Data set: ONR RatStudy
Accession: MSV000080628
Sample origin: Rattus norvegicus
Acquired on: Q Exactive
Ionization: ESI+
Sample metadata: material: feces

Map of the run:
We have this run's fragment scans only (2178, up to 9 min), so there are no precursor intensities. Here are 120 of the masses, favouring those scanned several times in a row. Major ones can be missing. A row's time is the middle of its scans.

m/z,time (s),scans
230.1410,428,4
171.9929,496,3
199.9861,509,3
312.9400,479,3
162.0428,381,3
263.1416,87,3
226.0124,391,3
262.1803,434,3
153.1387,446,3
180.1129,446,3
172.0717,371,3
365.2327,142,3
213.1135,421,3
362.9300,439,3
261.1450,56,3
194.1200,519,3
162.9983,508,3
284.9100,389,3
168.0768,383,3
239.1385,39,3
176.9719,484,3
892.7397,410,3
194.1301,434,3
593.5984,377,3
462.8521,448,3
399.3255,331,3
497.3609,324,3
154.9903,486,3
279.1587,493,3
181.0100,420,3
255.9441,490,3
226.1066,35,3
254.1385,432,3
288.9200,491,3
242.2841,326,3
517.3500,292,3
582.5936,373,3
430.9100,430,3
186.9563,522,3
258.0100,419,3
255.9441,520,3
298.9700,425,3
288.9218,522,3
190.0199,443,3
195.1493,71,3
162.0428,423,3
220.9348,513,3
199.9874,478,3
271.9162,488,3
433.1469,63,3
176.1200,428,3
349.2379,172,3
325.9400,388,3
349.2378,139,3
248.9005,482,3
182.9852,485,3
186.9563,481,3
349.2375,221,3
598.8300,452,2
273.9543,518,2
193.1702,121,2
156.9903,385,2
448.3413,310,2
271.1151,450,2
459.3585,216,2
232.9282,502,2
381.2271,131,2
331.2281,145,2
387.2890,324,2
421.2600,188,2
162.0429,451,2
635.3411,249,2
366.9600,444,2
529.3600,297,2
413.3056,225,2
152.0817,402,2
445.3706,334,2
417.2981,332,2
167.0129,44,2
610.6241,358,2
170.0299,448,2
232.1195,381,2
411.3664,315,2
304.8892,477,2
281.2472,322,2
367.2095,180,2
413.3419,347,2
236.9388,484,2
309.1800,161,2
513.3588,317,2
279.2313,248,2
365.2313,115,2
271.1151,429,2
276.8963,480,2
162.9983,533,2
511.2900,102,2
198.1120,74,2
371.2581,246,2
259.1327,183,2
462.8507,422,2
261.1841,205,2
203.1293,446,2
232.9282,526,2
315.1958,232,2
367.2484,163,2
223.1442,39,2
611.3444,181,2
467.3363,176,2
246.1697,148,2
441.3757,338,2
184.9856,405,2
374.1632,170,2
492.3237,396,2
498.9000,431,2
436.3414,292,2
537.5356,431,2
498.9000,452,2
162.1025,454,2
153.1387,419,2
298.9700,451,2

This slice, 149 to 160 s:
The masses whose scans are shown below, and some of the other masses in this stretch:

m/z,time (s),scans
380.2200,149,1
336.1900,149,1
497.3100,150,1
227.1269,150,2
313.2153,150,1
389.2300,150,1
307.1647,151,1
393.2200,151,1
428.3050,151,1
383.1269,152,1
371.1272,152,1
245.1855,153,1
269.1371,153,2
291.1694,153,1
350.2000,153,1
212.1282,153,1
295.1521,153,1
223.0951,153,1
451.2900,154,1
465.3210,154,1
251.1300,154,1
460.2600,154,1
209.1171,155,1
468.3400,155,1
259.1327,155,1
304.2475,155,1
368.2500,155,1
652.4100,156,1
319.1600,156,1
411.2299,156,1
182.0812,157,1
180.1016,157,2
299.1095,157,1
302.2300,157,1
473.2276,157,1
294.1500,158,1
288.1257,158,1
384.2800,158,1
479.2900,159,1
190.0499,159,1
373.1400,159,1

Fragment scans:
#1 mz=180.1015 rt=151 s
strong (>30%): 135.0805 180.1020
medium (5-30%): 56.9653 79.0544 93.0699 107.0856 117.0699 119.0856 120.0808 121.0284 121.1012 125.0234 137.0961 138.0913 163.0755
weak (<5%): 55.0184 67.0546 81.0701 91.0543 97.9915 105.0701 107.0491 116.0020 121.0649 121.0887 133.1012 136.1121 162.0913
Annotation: Ion formula C10H14NO2+; adduct and structure open. May be an in-source fragment.
Fragment ions: 55.0184 C3H3O+; 79.0544 C6H7+; 91.0543 C7H7+ (loss of C3H7NO2); 93.0699 C7H9+ (loss of C3H5NO2); 107.0856 C8H11+ (loss of C2H3NO2); 117.0699 C9H9+ (loss of CH5NO2); 119.0856 C9H11+ (loss of CH3NO2); 120.0808 C8H10N+ (loss of C2H4O2); 121.0284 C7H5O2+ (loss of C3H9N); 135.0805 C9H11O+ (loss of CH3NO); 137.0961 C9H13O+ (loss of HNCO); 138.0913 C8H12NO+ (loss of C2H2O); 163.0755 C10H11O2+ (loss of NH3); 180.1020 C10H14NO2+ (precursor)

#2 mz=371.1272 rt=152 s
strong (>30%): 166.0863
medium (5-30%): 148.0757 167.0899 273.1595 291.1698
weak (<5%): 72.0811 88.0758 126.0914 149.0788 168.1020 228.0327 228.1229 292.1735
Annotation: Mass differences fit SO3 to 291.1698. Tentative formulas, best first: C16H23N2O6S+ 0.35. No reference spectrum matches.

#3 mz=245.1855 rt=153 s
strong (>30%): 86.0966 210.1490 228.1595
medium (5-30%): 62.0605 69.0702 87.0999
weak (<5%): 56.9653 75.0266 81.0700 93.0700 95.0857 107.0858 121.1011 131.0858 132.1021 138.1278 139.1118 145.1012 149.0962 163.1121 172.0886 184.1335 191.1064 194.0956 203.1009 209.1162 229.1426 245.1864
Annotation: Ion C12H25N2O3+, likely [M+H]+ of C12H24N2O3; structure open.
Fragment ions: 62.0605 C2H8NO+; 69.0702 C5H9+; 86.0966 C5H12N+; 210.1490 C12H20NO2+ (loss of H2O + NH3); 228.1595 C12H22NO3+ (loss of NH3); 245.1864 C12H25N2O3+ (precursor)
Chance of each structure for C12H24N2O3 [M+H]+: N'-(2-hydroxyethyl)decanediamide, NC(=O)CCCCCCCCC(=O)NCCO 0.20; NCCCCCNC(=O)CCCCCC(=O)O (in silico) 0.06; 10-(2-aminoethylamino)-10-oxodecanoic acid, NCCNC(=O)CCCCCCCCC(=O)O 0.05; other 0.69

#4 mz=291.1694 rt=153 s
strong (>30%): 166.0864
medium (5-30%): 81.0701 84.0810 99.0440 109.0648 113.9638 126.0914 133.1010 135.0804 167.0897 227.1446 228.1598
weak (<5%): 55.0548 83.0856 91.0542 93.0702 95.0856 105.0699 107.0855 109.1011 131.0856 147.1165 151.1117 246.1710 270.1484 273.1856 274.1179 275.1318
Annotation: Low-mass fragments fit 133.1010 C10H13+, 84.0810 C5H10N+, 81.0701 C6H9+. Tentative formulas, best first: C16H23N2O3+ 0.30. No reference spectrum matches.

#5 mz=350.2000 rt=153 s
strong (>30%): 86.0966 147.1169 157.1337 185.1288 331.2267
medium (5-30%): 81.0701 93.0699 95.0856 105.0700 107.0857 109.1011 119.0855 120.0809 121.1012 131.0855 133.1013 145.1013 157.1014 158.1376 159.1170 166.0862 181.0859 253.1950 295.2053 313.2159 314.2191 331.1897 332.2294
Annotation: Low-mass fragments fit 159.1170 C12H15+, 157.1014 C12H13+, 147.1169 C11H15+, 145.1013 C11H13+, 133.1013 C10H13+, 131.0855 C10H11+, 120.0809 C8H10N+, 119.0855 C9H11+, 109.1011 C8H13+, 107.0857 C8H11+, 105.0700 C8H9+, 95.0856 C7H11+, 93.0699 C7H9+, 86.0966 C5H12N+, 81.0701 C6H9+. No formula scored well. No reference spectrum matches.

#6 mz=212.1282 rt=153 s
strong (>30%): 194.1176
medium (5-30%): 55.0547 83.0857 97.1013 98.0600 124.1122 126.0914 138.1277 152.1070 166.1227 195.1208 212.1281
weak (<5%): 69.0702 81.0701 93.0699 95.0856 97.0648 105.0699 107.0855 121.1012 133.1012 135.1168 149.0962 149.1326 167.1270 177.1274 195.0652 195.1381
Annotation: Ion C11H18NO3+, likely [M+H]+ of C11H17NO3; structure open.
Fragment ions: 55.0547 C4H7+; 81.0701 C6H9+; 83.0857 C6H11+; 97.1013 C7H13+; 98.0600 C5H8NO+; 124.1122 C8H14N+ (loss of C3H4O3); 126.0914 C7H12NO+ (loss of C4H6O2); 138.1277 C9H16N+ (loss of C2H2O3); 152.1070 C9H14NO+ (loss of C2H4O2); 166.1227 C10H16NO+ (loss of CH2O2); 194.1176 C11H16NO2+ (loss of H2O); 212.1281 C11H18NO3+ (precursor)

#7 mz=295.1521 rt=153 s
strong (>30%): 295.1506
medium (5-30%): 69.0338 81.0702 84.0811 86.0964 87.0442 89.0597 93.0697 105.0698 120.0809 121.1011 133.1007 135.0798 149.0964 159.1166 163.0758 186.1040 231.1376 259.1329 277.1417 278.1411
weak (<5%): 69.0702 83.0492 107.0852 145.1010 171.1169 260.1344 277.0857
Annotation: Mass differences fit H2O to 277.1417, CH2O2 + H2O to 231.1376, C6H10O5 to 133.1007. Low-mass fragments fit 171.1169 C13H15+, 159.1166 C12H15+, 145.1010 C11H13+, 133.1007 C10H13+, 120.0809 C8H10N+, 107.0852 C8H11+, 105.0698 C8H9+, 93.0697 C7H9+, 89.0597 C4H9O2+, 87.0442 C4H7O2+, 86.0964 C5H12N+, 84.0811 C5H10N+, 81.0702 C6H9+, 69.0702 C5H9+. No formula scored well. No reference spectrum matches.

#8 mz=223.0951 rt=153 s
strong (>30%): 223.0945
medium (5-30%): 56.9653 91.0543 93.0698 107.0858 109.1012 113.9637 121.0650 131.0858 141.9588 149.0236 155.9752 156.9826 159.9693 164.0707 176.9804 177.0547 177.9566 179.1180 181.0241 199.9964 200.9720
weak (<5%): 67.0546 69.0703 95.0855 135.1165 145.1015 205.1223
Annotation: Low-mass fragments fit 145.1015 C11H13+, 135.1165 C10H15+, 131.0858 C10H11+, 109.1012 C8H13+, 107.0858 C8H11+, 95.0855 C7H11+, 93.0698 C7H9+, 91.0543 C7H7+, 69.0703 C5H9+, 67.0546 C5H7+. No formula scored well. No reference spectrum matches.

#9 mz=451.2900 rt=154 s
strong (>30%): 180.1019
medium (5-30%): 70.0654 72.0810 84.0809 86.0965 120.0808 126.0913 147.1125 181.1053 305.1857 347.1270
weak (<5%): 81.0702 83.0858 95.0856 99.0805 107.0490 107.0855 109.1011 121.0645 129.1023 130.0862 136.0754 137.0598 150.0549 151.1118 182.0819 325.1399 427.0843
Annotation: Low-mass fragments fit 147.1125 C6H15N2O2+, 120.0808 C8H10N+, 86.0965 C5H12N+, 84.0809 C5H10N+, 72.0810 C4H10N+, 70.0654 C4H8N+. No formula scored well. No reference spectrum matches.

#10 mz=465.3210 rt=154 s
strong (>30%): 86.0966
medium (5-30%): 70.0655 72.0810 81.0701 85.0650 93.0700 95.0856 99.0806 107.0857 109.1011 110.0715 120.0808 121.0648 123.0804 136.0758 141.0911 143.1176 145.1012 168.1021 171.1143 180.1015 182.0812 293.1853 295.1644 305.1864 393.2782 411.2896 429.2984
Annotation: Mass differences fit 2 H2O to 429.2984, 3 H2O to 411.2896. Low-mass fragments fit 145.1012 C11H13+, 120.0808 C8H10N+, 109.1011 C8H13+, 107.0857 C8H11+, 95.0856 C7H11+, 93.0700 C7H9+, 86.0966 C5H12N+, 81.0701 C6H9+, 72.0810 C4H10N+, 70.0655 C4H8N+. No formula scored well. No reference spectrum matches.

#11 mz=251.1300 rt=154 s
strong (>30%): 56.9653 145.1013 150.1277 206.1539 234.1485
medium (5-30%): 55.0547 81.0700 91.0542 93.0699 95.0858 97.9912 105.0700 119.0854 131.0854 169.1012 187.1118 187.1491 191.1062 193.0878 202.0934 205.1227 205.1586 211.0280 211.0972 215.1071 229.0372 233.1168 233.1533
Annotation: Low-mass fragments fit 150.1277 C10H16N+, 145.1013 C11H13+, 131.0854 C10H11+, 119.0854 C9H11+, 105.0700 C8H9+, 95.0858 C7H11+, 93.0699 C7H9+, 91.0542 C7H7+, 81.0700 C6H9+, 55.0547 C4H7+. No formula scored well. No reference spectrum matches.

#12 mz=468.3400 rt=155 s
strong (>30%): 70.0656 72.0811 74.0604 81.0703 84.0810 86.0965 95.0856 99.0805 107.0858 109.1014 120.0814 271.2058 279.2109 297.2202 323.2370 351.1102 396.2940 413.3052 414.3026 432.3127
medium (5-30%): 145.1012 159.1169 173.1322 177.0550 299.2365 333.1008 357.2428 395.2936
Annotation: Low-mass fragments fit 173.1322 C13H17+, 159.1169 C12H15+, 145.1012 C11H13+, 120.0814 C8H10N+, 109.1014 C8H13+, 107.0858 C8H11+, 95.0856 C7H11+, 86.0965 C5H12N+, 84.0810 C5H10N+, 81.0703 C6H9+, 74.0604 C3H8NO+, 72.0811 C4H10N+, 70.0656 C4H8N+. No formula scored well. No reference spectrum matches.

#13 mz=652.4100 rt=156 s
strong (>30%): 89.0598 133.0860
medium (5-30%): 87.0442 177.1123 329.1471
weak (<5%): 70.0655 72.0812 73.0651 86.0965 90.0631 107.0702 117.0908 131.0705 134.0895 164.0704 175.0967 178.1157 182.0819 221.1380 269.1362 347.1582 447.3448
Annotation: Tentative: HO-PEG14-OH (C28H58O15, [M+NH4]+), OCCOCCOCCOCCOCCOCCOCCOCCOCCOCCOCCOCCOCCOCCO, or a close isomer.
Fragment ions: 73.0651 C4H9O+; 87.0442 C4H7O2+; 89.0598 C4H9O2+; 117.0908 C6H13O2+; 131.0705 C6H11O3+; 133.0860 C6H13O3+; 175.0967 C8H15O4+; 177.1123 C8H17O4+; 221.1380 C10H21O5+

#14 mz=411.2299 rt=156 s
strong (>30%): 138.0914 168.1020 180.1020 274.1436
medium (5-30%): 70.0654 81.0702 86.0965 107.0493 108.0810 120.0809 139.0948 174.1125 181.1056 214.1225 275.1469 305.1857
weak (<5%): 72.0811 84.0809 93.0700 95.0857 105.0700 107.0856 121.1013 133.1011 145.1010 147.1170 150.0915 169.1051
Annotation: Ion C24H31N2O4+, likely [M+H]+ of C24H30N2O4; structure open. A better scan would help confirm this.
Fragment ions: 70.0654 C4H8N+; 81.0702 C6H9+; 86.0965 C5H12N+; 107.0493 C7H7O+; 107.0856 C8H11+; 108.0810 C7H10N+; 120.0809 C8H10N+; 138.0914 C8H12NO+; 168.1020 C9H14NO2+; 174.1125 C8H16NO3+; 180.1020 C10H14NO2+; 214.1225 C14H16NO+; 274.1436 C16H20NO3+; 305.1857 C17H25N2O3+

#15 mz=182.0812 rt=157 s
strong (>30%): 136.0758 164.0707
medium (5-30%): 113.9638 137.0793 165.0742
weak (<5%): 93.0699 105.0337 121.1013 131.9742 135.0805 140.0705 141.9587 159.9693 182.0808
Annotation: Ion C9H12NO3+, likely [M+H]+ of C9H11NO3; structure open.
Fragment ions: 136.0758 C8H10NO+ (loss of CH2O2); 164.0707 C9H10NO2+ (loss of H2O); 182.0808 C9H12NO3+ (precursor)

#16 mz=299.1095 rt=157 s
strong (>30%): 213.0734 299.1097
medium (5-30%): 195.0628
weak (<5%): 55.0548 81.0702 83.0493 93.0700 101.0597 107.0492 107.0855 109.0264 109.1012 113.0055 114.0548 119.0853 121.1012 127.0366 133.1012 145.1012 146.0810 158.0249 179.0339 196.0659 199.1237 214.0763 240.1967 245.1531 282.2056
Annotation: Tentatively 3R-[3R-(3R-Hydroxybutyryloxy)-butyryloxy)buteric acid, CC(O)CC(=O)OC(C)CC(=O)OC(C)CC(=O)O (C12H20O7, [M+Na]+).
Fragment ions: 55.0548 C4H7+; 81.0702 C6H9+; 101.0597 C5H9O2+; 107.0492 C7H7O+; 127.0366 C4H8NaO3+; 145.1012 C11H13+; 179.0339 C9H7O4+; 195.0628 C8H12NaO4+; 213.0734 C8H14NaO5+ (loss of C4H6O2); 299.1097 C12H20NaO7+ (precursor)
Chance of each structure for C12H20O7 [M+Na]+: 3R-[3R-(3R-Hydroxybutyryloxy)-butyryloxy)buteric acid, CC(O)CC(=O)OC(C)CC(=O)OC(C)CC(=O)O 0.65; other 0.35

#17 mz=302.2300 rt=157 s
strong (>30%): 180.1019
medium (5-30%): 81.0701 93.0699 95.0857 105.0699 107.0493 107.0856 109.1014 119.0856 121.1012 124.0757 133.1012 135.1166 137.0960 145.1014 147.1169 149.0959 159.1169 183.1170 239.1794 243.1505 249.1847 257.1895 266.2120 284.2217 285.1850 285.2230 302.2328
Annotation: Tentative composition C16H32NO4+.

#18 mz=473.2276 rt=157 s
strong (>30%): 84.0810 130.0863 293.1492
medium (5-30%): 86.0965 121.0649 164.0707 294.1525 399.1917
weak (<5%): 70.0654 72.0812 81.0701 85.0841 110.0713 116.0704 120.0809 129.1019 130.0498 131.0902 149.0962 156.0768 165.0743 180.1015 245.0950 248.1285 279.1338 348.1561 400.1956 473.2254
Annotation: Low-mass fragments fit 86.0965 C5H12N+, 84.0810 C5H10N+. No formula scored well. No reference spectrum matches.

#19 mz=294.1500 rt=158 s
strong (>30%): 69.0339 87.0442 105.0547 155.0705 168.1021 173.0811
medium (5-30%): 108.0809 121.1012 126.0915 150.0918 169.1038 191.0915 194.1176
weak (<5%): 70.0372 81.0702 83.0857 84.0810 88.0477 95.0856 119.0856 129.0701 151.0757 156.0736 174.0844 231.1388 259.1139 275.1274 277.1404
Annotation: Low-mass fragments fit 108.0809 C7H10N+, 105.0547 C4H9O3+, 87.0442 C4H7O2+. No formula scored well. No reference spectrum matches.

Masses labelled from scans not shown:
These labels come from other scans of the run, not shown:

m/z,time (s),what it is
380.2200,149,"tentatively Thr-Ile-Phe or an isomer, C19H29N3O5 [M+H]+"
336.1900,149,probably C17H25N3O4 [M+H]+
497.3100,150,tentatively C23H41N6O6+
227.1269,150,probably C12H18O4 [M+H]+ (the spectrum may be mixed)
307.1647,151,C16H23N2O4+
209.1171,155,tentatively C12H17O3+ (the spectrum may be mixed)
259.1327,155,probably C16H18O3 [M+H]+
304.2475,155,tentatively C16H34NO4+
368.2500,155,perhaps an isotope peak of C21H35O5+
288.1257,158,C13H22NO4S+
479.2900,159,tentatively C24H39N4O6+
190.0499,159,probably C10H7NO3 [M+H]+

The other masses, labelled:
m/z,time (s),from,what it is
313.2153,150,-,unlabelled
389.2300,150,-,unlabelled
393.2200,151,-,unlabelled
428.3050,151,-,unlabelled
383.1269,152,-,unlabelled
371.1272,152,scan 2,unlabelled
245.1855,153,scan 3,probably C12H24N2O3 [M+H]+
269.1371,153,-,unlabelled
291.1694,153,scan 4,unlabelled
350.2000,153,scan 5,unlabelled
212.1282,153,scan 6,probably C11H17NO3 [M+H]+
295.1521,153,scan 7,unlabelled
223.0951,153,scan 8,unlabelled
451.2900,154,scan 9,unlabelled
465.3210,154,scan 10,unlabelled
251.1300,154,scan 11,unlabelled
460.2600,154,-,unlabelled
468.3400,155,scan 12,unlabelled
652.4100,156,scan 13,"tentatively HO-PEG14-OH or an isomer, C28H58O15 [M+NH4]+, usually a lab contaminant"
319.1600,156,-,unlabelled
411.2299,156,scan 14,probably C24H30N2O4 [M+H]+
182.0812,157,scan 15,probably C9H11NO3 [M+H]+
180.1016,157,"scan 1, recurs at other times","C10H14NO2+ (perhaps background, or a peak's tail)"
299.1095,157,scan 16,"tentatively 3R-[3R-(3R-Hydroxybutyryloxy)-butyryloxy)buteric acid, C12H20O7 [M+Na]+"
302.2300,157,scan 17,tentatively C16H32NO4+
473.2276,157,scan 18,unlabelled
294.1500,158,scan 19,unlabelled
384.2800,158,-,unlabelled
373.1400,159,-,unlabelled